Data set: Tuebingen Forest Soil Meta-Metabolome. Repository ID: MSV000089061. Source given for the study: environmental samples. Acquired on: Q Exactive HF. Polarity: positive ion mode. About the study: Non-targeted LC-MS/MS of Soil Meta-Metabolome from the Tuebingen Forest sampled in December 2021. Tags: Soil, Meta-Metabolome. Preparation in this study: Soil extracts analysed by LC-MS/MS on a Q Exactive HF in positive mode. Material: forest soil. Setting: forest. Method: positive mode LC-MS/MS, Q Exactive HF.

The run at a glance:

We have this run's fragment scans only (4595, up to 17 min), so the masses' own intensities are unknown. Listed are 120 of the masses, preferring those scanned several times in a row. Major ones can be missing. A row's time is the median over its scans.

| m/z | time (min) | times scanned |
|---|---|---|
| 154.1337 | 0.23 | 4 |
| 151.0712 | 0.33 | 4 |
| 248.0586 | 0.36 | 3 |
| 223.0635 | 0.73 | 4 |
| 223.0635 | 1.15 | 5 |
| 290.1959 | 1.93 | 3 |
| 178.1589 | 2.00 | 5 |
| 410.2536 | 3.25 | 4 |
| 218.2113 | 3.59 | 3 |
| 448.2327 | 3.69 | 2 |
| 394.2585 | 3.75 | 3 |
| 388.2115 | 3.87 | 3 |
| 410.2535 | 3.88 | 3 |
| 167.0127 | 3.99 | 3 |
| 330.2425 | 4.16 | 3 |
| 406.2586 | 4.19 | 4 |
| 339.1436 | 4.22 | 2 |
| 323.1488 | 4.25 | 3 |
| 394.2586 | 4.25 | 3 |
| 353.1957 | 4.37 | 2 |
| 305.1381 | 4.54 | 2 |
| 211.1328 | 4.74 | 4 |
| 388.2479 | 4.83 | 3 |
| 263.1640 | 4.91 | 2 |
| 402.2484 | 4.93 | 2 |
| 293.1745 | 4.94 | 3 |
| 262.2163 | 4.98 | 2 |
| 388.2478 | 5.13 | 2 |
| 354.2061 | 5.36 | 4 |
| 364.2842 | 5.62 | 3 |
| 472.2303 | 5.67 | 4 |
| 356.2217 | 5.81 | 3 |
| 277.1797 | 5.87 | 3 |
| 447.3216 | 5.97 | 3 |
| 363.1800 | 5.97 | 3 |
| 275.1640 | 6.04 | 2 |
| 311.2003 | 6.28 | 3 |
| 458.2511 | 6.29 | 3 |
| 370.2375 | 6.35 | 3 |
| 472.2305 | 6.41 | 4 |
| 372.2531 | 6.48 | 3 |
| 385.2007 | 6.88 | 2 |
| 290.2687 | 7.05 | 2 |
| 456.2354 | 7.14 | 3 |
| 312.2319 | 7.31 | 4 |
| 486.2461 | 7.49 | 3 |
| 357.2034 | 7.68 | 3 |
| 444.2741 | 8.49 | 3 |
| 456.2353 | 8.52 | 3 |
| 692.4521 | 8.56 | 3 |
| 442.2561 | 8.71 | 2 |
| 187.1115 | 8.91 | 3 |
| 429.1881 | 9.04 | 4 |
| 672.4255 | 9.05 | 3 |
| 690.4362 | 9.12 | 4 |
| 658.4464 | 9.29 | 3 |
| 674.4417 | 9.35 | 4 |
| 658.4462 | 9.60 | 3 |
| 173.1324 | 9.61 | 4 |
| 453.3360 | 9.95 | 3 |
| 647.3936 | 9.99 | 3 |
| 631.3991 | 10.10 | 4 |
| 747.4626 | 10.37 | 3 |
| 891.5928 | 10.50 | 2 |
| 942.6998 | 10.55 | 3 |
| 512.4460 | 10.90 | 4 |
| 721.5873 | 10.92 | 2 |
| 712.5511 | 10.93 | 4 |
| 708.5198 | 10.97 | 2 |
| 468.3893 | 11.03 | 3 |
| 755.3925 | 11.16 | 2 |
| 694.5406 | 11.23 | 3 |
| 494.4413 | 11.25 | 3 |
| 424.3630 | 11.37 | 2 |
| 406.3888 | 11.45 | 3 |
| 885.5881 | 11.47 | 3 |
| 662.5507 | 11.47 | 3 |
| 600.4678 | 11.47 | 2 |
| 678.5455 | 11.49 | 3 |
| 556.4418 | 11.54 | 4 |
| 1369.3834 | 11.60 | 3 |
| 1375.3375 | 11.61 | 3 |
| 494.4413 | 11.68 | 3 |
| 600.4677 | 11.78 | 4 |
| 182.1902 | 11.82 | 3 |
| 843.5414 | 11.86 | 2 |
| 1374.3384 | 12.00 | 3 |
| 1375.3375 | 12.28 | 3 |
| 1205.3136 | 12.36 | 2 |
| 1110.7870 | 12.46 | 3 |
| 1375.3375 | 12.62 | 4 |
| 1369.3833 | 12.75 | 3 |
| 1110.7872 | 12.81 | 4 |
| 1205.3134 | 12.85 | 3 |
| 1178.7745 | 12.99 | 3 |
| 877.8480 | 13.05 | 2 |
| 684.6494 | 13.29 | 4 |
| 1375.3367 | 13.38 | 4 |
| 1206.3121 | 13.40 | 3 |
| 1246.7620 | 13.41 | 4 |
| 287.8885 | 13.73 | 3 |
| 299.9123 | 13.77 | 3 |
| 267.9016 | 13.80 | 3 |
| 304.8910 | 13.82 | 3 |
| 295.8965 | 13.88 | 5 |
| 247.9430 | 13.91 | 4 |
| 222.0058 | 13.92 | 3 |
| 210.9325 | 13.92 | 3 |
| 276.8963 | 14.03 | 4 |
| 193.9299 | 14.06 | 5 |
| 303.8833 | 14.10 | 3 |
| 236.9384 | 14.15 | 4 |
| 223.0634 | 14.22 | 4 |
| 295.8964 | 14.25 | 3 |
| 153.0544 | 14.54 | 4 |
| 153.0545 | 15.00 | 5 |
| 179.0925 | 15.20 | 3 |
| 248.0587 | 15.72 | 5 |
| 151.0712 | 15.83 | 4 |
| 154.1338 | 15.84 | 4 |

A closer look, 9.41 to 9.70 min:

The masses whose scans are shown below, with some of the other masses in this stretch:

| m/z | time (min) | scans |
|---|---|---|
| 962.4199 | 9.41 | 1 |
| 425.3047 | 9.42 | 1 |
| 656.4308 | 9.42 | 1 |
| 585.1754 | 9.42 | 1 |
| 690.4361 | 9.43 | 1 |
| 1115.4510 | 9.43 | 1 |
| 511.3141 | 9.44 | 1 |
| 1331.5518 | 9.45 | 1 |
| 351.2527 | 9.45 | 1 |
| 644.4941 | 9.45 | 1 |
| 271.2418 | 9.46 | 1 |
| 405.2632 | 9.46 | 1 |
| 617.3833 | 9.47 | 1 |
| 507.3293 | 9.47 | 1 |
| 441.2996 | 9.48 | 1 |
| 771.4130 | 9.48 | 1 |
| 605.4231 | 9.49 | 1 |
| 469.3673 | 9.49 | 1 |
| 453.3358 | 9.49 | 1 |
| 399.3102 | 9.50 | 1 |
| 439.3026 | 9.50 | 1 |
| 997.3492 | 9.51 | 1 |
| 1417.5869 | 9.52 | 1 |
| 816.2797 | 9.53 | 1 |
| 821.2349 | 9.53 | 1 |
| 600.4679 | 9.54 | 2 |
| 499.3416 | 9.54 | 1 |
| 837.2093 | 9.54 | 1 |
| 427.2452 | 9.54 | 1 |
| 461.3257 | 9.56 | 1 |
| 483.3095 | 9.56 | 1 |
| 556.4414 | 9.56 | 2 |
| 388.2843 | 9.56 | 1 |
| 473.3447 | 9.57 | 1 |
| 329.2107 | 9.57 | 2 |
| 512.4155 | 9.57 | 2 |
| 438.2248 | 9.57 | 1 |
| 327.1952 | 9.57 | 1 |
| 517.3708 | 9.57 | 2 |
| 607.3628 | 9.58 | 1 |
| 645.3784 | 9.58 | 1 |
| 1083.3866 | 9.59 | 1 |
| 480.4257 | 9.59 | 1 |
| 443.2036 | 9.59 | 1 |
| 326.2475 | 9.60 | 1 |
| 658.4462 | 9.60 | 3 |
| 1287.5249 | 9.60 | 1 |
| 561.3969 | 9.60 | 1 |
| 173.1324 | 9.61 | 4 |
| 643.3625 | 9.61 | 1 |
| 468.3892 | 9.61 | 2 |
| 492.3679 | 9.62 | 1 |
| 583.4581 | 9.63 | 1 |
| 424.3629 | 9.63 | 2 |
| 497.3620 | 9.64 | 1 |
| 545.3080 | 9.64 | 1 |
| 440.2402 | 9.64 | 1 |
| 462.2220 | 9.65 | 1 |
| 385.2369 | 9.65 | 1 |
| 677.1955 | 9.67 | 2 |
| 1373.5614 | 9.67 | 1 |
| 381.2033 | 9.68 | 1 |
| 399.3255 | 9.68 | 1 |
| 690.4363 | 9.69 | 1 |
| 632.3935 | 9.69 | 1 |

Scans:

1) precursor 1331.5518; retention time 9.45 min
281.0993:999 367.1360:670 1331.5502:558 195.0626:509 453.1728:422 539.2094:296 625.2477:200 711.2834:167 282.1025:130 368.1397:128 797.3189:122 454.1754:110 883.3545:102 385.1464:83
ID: C60H92NaO31+; most likely C60H92O31 as [M+Na]+. No structure assigned. Estimated probability 0.87.
Structure candidates for C60H92O31 [M+Na]+, most likely first: CC(O)CC(=O)OC(C)CC(=O)OC(C)CC(=O)OC(C)CC(=O)OC(C)CC(=O)OC(C)CC(=O)OC(C)CC(=O)OC(C)CC(=O)OC(C)CC(=O)OC(C)CC(=O)OC(C)CC(=O)OC(C)CC(=O)OC(C)CC(=O)OC(C)CC(=O)OC(C)CC(=O)O (in silico): 0.19; not listed: 0.81
Peak assignments: 195.0626 C8H12NaO4+; 281.0993 C12H18NaO6+; 367.1360 C16H24NaO8+; 385.1464 C16H26NaO9+; 453.1728 C20H30NaO10+; 1331.5502 precursor

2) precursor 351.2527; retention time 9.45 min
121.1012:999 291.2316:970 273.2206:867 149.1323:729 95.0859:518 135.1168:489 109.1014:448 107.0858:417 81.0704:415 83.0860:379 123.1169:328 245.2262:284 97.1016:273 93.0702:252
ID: C21H35O4+; most likely C21H34O4 as [M+H]+. No structure assigned. Estimated probability 0.97. Class: Prenol lipids.
Peak assignments: 81.0704 C6H9+; 83.0860 C6H11+; 93.0702 C7H9+; 95.0859 C7H11+; 97.1016 C7H13+; 107.0858 C8H11+; 109.1014 C8H13+; 123.1169 C9H15+; 149.1323 C11H17+; 245.2262 C18H29+; 273.2206 C19H29O+; 291.2316 C19H31O2+

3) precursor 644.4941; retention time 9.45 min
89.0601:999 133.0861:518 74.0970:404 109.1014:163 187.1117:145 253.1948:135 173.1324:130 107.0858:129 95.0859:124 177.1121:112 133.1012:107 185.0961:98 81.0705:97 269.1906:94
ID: Tentative composition C32H70NO11+. Estimated probability 0.75.
Peak assignments: 81.0705 C6H9+; 89.0601 C4H9O2+; 95.0859 C7H11+; 107.0858 C8H11+; 109.1014 C8H13+; 177.1121 C8H17O4+; 185.0961 C13H13O+; 187.1117 C13H15O+; 253.1948 C19H25+; 269.1906 C19H25O+

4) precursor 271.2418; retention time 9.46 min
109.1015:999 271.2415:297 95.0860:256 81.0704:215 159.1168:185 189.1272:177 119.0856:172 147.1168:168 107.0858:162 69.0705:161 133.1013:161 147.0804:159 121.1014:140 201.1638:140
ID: The ion is C20H31+. Estimated probability 1.00.
Peak assignments: 69.0705 C5H9+; 81.0704 C6H9+; 95.0860 C7H11+; 107.0858 C8H11+; 109.1015 C8H13+; 119.0856 C9H11+; 201.1638 C15H21+; 271.2415 precursor

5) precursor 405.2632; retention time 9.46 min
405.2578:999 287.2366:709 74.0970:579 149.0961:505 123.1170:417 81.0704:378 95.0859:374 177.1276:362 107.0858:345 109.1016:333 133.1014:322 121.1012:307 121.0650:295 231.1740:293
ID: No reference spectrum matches. No formula scored well. Low-mass fragments fit 149.0961 C10H13O+, 123.1170 C9H15+, 121.0650 C8H9O+, 109.1016 C8H13+, 107.0858 C8H11+, 95.0859 C7H11+, 81.0704 C6H9+.

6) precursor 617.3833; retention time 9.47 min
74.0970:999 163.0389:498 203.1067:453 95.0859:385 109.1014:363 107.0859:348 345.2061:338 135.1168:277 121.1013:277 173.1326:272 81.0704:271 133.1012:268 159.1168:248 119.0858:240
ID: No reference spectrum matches. No formula scored well. Low-mass fragments fit 119.0858 C9H11+, 109.1014 C8H13+, 107.0859 C8H11+, 95.0859 C7H11+, 81.0704 C6H9+.

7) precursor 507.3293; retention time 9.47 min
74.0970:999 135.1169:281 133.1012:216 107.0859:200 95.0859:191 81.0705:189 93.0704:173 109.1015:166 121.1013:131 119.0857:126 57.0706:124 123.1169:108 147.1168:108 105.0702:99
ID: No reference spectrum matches. No formula scored well. Low-mass fragments fit 123.1169 C9H15+, 119.0857 C9H11+, 109.1015 C8H13+, 107.0859 C8H11+, 105.0702 C8H9+, 95.0859 C7H11+, 93.0704 C7H9+.

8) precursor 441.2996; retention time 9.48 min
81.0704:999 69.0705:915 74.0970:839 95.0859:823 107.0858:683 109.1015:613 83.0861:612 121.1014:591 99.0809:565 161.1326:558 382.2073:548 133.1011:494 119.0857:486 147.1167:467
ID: The ion is C28H41O4+. Estimated probability 0.94.
Peak assignments: 69.0705 C5H9+; 81.0704 C6H9+; 83.0861 C6H11+; 95.0859 C7H11+; 99.0809 C6H11O+; 107.0858 C8H11+; 109.1015 C8H13+; 119.0857 C9H11+; 161.1326 C12H17+

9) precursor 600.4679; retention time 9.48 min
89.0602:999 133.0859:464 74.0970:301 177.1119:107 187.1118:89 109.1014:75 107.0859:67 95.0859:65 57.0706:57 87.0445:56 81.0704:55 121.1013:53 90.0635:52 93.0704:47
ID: The ion is C30H66NO10+. Estimated probability 0.99.
Peak assignments: 57.0706 C4H9+; 81.0704 C6H9+; 87.0445 C4H7O2+; 89.0602 C4H9O2+; 93.0704 C7H9+; 95.0859 C7H11+; 107.0859 C8H11+; 109.1014 C8H13+; 177.1119 C8H17O4+; 187.1118 C13H15O+

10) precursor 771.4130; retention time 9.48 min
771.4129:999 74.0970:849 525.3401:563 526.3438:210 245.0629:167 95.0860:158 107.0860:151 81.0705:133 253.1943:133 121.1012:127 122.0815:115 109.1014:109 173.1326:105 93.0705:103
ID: C37H64NaO15+; most likely C37H64O15 as [M+Na]+. No structure assigned. Another ion of the same compound would help confirm this. Estimated probability 0.84.
Peak assignments: 81.0705 C6H9+; 93.0705 C7H9+; 95.0860 C7H11+; 107.0860 C8H11+; 109.1014 C8H13+; 245.0629 C8H14NaO7+; 253.1943 C19H25+; 525.3401 C27H50NaO8+; 771.4129 precursor

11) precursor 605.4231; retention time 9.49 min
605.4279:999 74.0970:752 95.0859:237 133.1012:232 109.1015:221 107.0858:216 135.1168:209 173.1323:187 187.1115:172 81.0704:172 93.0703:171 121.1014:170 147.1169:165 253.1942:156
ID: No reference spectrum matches. No formula scored well. Low-mass fragments fit 109.1015 C8H13+, 107.0858 C8H11+, 95.0859 C7H11+, 93.0703 C7H9+.

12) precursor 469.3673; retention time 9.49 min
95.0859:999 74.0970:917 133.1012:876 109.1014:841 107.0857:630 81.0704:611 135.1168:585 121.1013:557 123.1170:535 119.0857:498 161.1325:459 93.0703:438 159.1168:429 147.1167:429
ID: The ion is C31H49O3+. Estimated probability 0.99.
Peak assignments: 81.0704 C6H9+; 93.0703 C7H9+; 95.0859 C7H11+; 107.0857 C8H11+; 109.1014 C8H13+; 119.0857 C9H11+; 123.1170 C9H15+; 161.1325 C12H17+

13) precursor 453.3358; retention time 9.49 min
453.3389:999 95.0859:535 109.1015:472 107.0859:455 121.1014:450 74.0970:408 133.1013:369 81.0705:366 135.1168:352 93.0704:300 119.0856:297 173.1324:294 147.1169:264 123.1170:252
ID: The ion is C30H45O3+. Estimated probability 1.00.
Peak assignments: 81.0705 C6H9+; 93.0704 C7H9+; 95.0859 C7H11+; 107.0859 C8H11+; 109.1015 C8H13+; 119.0856 C9H11+; 123.1170 C9H15+; 453.3389 precursor

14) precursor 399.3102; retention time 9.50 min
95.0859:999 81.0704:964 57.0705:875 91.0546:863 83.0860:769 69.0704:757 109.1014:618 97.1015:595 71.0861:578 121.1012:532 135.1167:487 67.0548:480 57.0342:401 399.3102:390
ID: C23H43O5+; most likely C23H42O5 as [M+H]+. No structure assigned. Estimated probability 0.94.
Peak assignments: 57.0342 C3H5O+; 57.0705 C4H9+; 67.0548 C5H7+; 69.0704 C5H9+; 71.0861 C5H11+; 81.0704 C6H9+; 83.0860 C6H11+; 91.0546 C7H7+; 95.0859 C7H11+; 97.1015 C7H13+; 109.1014 C8H13+; 399.3102 precursor

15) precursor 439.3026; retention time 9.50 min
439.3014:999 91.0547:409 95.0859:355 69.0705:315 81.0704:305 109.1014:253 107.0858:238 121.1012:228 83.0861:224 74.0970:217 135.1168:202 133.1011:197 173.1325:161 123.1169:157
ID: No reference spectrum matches. No formula scored well. Low-mass fragments fit 123.1169 C9H15+, 109.1014 C8H13+, 107.0858 C8H11+, 95.0859 C7H11+, 91.0547 C7H7+, 81.0704 C6H9+. Commonly read as 91.0547 (benzyl or tropylium), though other structures fit.

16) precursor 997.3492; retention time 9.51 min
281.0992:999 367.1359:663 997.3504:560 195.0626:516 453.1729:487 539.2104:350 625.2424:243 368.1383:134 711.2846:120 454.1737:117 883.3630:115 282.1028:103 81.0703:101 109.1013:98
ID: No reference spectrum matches. No formula scored well. Low-mass fragments fit 109.1013 C8H13+, 81.0703 C6H9+.

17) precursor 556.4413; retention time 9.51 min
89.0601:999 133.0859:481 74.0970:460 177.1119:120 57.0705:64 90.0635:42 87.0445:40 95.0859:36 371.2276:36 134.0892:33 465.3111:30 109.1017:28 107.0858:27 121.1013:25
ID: The ion is C28H62NO9+. Estimated probability 1.00.
Peak assignments: 57.0705 C4H9+; 89.0601 C4H9O2+; 177.1119 C8H17O4+

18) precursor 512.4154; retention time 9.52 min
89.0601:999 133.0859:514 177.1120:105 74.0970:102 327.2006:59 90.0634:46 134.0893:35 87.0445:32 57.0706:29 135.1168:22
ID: [M+NH4]+ of C26H54O8; a weak lead is Dodecylheptaglycol, CCCCCCCCCCCCOCCOCCOCCOCCOCCOCCOCCO or something close to it. Estimated probability 0.55.
Peak assignments: 89.0601 C4H9O2+; 177.1120 C8H17O4+; 327.2006 C14H31O8+

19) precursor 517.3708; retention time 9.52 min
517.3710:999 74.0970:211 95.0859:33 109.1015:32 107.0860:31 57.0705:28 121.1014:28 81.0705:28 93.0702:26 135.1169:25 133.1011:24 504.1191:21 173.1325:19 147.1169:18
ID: C26H54NaO8+; most likely C26H54O8 as [M+Na]+. No structure assigned. Another ion of the same compound would help confirm this. Estimated probability 0.82.
Peak assignments: 57.0705 C4H9+; 81.0705 C6H9+; 93.0702 C7H9+; 95.0859 C7H11+; 107.0860 C8H11+; 109.1015 C8H13+; 517.3710 precursor

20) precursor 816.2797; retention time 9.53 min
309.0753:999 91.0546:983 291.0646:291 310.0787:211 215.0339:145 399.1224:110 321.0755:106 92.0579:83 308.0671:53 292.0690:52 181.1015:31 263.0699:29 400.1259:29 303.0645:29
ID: Tentative composition C50H42NO10+. Estimated probability 0.67.
Structure candidates for C50H38O10 [M+NH4]+, most likely first: O=C(Cc1ccccc1)Oc1c(OC(=O)Cc2ccccc2)c(-c2ccc(O)cc2)c(OC(=O)Cc2ccccc2)c(OC(=O)Cc2ccccc2)c1-c1ccc(O)cc1: 0.45; not listed: 0.55
Peak assignments: 91.0546 C7H7+; 215.0339 C12H7O4+; 291.0646 C18H11O4+; 309.0753 C18H13O5+; 321.0755 C19H13O5+; 399.1224 C25H19O5+

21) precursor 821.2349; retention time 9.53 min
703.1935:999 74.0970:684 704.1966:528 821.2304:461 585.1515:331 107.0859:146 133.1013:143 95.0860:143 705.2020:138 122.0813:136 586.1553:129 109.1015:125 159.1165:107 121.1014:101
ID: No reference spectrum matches. No formula scored well. Low-mass fragments fit 122.0813 C4H12NO3+, 109.1015 C8H13+, 107.0859 C8H11+, 95.0860 C7H11+.

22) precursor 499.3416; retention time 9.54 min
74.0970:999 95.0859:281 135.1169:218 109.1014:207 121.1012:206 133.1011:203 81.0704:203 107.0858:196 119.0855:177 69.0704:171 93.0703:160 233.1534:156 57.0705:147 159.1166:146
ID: C31H47O5+; most likely C31H46O5 as [M+H]+. No structure assigned. Estimated probability 0.82.
Peak assignments: 57.0705 C4H9+; 69.0704 C5H9+; 81.0704 C6H9+; 93.0703 C7H9+; 95.0859 C7H11+; 107.0858 C8H11+; 109.1014 C8H13+; 119.0855 C9H11+; 233.1534 C15H21O2+

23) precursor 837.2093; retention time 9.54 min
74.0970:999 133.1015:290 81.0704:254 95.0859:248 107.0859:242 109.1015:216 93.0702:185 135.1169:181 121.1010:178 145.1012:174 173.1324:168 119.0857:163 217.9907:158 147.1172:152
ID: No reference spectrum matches. No formula scored well. Low-mass fragments fit 119.0857 C9H11+, 109.1015 C8H13+, 107.0859 C8H11+, 95.0859 C7H11+, 93.0702 C7H9+, 81.0704 C6H9+.

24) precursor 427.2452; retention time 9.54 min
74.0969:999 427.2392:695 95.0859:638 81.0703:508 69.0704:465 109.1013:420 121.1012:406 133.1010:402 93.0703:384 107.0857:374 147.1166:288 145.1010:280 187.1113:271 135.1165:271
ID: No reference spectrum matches. No formula scored well. Low-mass fragments fit 109.1013 C8H13+, 107.0857 C8H11+, 95.0859 C7H11+, 93.0703 C7H9+, 81.0703 C6H9+, 74.0969 C4H12N+.

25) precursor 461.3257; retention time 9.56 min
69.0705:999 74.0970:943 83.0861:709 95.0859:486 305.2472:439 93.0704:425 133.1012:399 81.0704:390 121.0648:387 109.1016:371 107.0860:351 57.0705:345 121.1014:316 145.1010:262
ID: The ion is C28H45O5+. Estimated probability 0.98.
Peak assignments: 57.0705 C4H9+; 69.0705 C5H9+; 81.0704 C6H9+; 83.0861 C6H11+; 93.0704 C7H9+; 95.0859 C7H11+; 107.0860 C8H11+; 109.1016 C8H13+; 121.0648 C8H9O+; 305.2472 C20H33O2+

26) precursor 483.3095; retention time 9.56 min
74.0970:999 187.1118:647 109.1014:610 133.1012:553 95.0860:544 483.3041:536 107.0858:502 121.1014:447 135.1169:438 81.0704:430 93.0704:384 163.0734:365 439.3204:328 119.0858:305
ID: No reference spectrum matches. No formula scored well. Mass differences fit CO2 to 439.3204. Low-mass fragments fit 119.0858 C9H11+, 109.1014 C8H13+, 107.0858 C8H11+, 95.0860 C7H11+, 93.0704 C7H9+.

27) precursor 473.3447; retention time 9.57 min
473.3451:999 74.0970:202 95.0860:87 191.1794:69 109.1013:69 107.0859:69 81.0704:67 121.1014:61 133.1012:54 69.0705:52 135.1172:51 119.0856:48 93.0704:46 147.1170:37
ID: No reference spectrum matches. No formula scored well. Low-mass fragments fit 119.0856 C9H11+, 109.1013 C8H13+, 107.0859 C8H11+, 95.0860 C7H11+, 93.0704 C7H9+.

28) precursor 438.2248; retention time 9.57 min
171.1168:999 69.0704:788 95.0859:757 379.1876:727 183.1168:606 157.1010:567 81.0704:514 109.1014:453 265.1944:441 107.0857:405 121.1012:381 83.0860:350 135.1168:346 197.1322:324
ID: Tentative composition C24H33NNaO5+. Another ion of the same compound would help confirm this. Estimated probability 0.90.
Peak assignments: 69.0704 C5H9+; 81.0704 C6H9+; 83.0860 C6H11+; 95.0859 C7H11+; 107.0857 C8H11+; 109.1014 C8H13+; 157.1010 C12H13+; 183.1168 C14H15+; 197.1322 C15H17+; 265.1944 C20H25+; 379.1876 C22H28NaO4+

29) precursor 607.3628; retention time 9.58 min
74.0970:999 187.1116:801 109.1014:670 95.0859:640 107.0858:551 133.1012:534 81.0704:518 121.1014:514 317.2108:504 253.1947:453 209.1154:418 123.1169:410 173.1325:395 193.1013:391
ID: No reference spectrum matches. No formula scored well. Low-mass fragments fit 123.1169 C9H15+, 109.1014 C8H13+, 107.0858 C8H11+, 95.0859 C7H11+.

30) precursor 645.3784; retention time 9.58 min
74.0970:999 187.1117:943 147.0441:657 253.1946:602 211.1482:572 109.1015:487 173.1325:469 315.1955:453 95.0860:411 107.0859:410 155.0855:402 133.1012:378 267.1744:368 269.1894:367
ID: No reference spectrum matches. No formula scored well. Low-mass fragments fit 155.0855 C12H11+, 109.1015 C8H13+, 107.0859 C8H11+, 95.0860 C7H11+.

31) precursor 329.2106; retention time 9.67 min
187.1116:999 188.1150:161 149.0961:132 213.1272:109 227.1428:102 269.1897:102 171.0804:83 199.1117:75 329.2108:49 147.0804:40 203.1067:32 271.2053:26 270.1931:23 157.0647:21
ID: [M+H]+ of C21H28O3; a weak lead is methyl 7-oxodehydroabietate, COC(=O)C1(C)CCCC2(C)c3ccc(C(C)C)cc3C(=O)CC12 or something close to it. Estimated probability 0.51.
Structure candidates for C21H28O3 [M+H]+, most likely first: methyl 7-oxodehydroabietate, COC(=O)C1(C)CCCC2(C)c3ccc(C(C)C)cc3C(=O)CC12: 0.30; COC(=O)C1(C)CCCC2(C)c3cc(O)c(C(C)C)cc3C=CC12: 0.10; C=C(C)c1cc(O)cc2c1CCC1C(C)(C(=O)OC)CCCC21C: 0.08; not listed: 0.52
Peak assignments: 149.0961 C10H13O+; 171.0804 C12H11O+; 187.1116 C13H15O+; 199.1117 C14H15O+; 213.1272 C15H17O+; 227.1428 C16H19O+; 269.1897 C19H25O+; 329.2108 precursor

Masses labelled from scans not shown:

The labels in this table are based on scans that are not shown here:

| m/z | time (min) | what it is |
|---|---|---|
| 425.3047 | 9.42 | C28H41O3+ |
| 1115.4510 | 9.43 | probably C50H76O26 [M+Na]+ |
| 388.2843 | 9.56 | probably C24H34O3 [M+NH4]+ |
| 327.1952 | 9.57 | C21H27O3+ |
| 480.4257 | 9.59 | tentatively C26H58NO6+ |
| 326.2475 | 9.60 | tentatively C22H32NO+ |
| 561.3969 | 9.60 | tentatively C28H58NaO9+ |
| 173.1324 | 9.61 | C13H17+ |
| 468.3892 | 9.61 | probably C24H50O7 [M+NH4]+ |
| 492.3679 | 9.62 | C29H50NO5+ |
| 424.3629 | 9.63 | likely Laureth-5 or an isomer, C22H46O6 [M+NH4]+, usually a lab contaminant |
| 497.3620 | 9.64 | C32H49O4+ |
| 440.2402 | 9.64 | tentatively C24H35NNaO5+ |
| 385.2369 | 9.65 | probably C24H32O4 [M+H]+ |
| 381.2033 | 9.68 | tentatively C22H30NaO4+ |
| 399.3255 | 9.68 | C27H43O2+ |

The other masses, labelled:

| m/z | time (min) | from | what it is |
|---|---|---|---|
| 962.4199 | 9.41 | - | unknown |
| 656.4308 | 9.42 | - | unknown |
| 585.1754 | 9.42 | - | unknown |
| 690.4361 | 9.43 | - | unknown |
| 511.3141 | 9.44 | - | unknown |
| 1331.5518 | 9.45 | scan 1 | probably C60H92O31 [M+Na]+ |
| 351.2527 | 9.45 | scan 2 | probably C21H34O4 [M+H]+ |
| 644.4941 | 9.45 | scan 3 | tentatively C32H70NO11+ |
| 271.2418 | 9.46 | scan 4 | C20H31+ |
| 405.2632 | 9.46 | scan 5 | unknown |
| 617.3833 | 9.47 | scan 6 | unknown |
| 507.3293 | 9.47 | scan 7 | unknown |
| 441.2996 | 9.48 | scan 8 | C28H41O4+ |
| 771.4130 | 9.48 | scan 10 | probably C37H64O15 [M+Na]+ |
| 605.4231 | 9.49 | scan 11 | unknown |
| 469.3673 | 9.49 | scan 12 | C31H49O3+ |
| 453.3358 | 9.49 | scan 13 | C30H45O3+ |
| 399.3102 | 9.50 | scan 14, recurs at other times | probably C23H42O5 [M+H]+ (perhaps background, or a peak's tail) |
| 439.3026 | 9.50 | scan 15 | unknown |
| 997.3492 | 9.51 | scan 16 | unknown |
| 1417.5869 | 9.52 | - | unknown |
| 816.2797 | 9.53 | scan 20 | tentatively C50H42NO10+ |
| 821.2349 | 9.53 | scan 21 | unknown |
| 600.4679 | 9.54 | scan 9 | C30H66NO10+ |
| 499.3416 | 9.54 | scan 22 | probably C31H46O5 [M+H]+ |
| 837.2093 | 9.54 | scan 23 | unknown |
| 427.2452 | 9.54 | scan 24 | unknown |
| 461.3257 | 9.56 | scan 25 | C28H45O5+ |
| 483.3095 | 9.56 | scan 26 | unknown |
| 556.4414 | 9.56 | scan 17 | C28H62NO9+ |
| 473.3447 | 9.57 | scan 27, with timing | probably [M+Na]+ of the molecule that gives 468.3892 (C24H50O7) |
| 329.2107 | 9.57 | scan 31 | tentatively methyl 7-oxodehydroabietate or an isomer, C21H28O3 [M+H]+ |
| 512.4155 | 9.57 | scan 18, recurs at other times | tentatively Dodecylheptaglycol or an isomer, C26H54O8 [M+NH4]+, usually a lab contaminant (perhaps background, or a peak's tail) |
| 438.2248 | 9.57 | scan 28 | tentatively C24H33NNaO5+ |
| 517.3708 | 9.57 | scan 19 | probably C26H54O8 [M+Na]+ |
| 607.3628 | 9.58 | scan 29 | unknown |
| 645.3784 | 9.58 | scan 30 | unknown |
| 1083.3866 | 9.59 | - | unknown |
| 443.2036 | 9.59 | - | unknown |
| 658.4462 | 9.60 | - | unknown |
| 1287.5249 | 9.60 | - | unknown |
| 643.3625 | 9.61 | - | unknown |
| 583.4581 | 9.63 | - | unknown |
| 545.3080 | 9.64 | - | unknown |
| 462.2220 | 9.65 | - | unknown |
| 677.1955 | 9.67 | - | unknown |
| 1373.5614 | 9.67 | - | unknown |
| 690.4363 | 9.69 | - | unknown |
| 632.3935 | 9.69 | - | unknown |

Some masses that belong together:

- At 9.61 min, 2 masses probably come from one molecule, C24H50O7: 468.3892 [M+NH4]+ and 473.3447 [M+Na]+.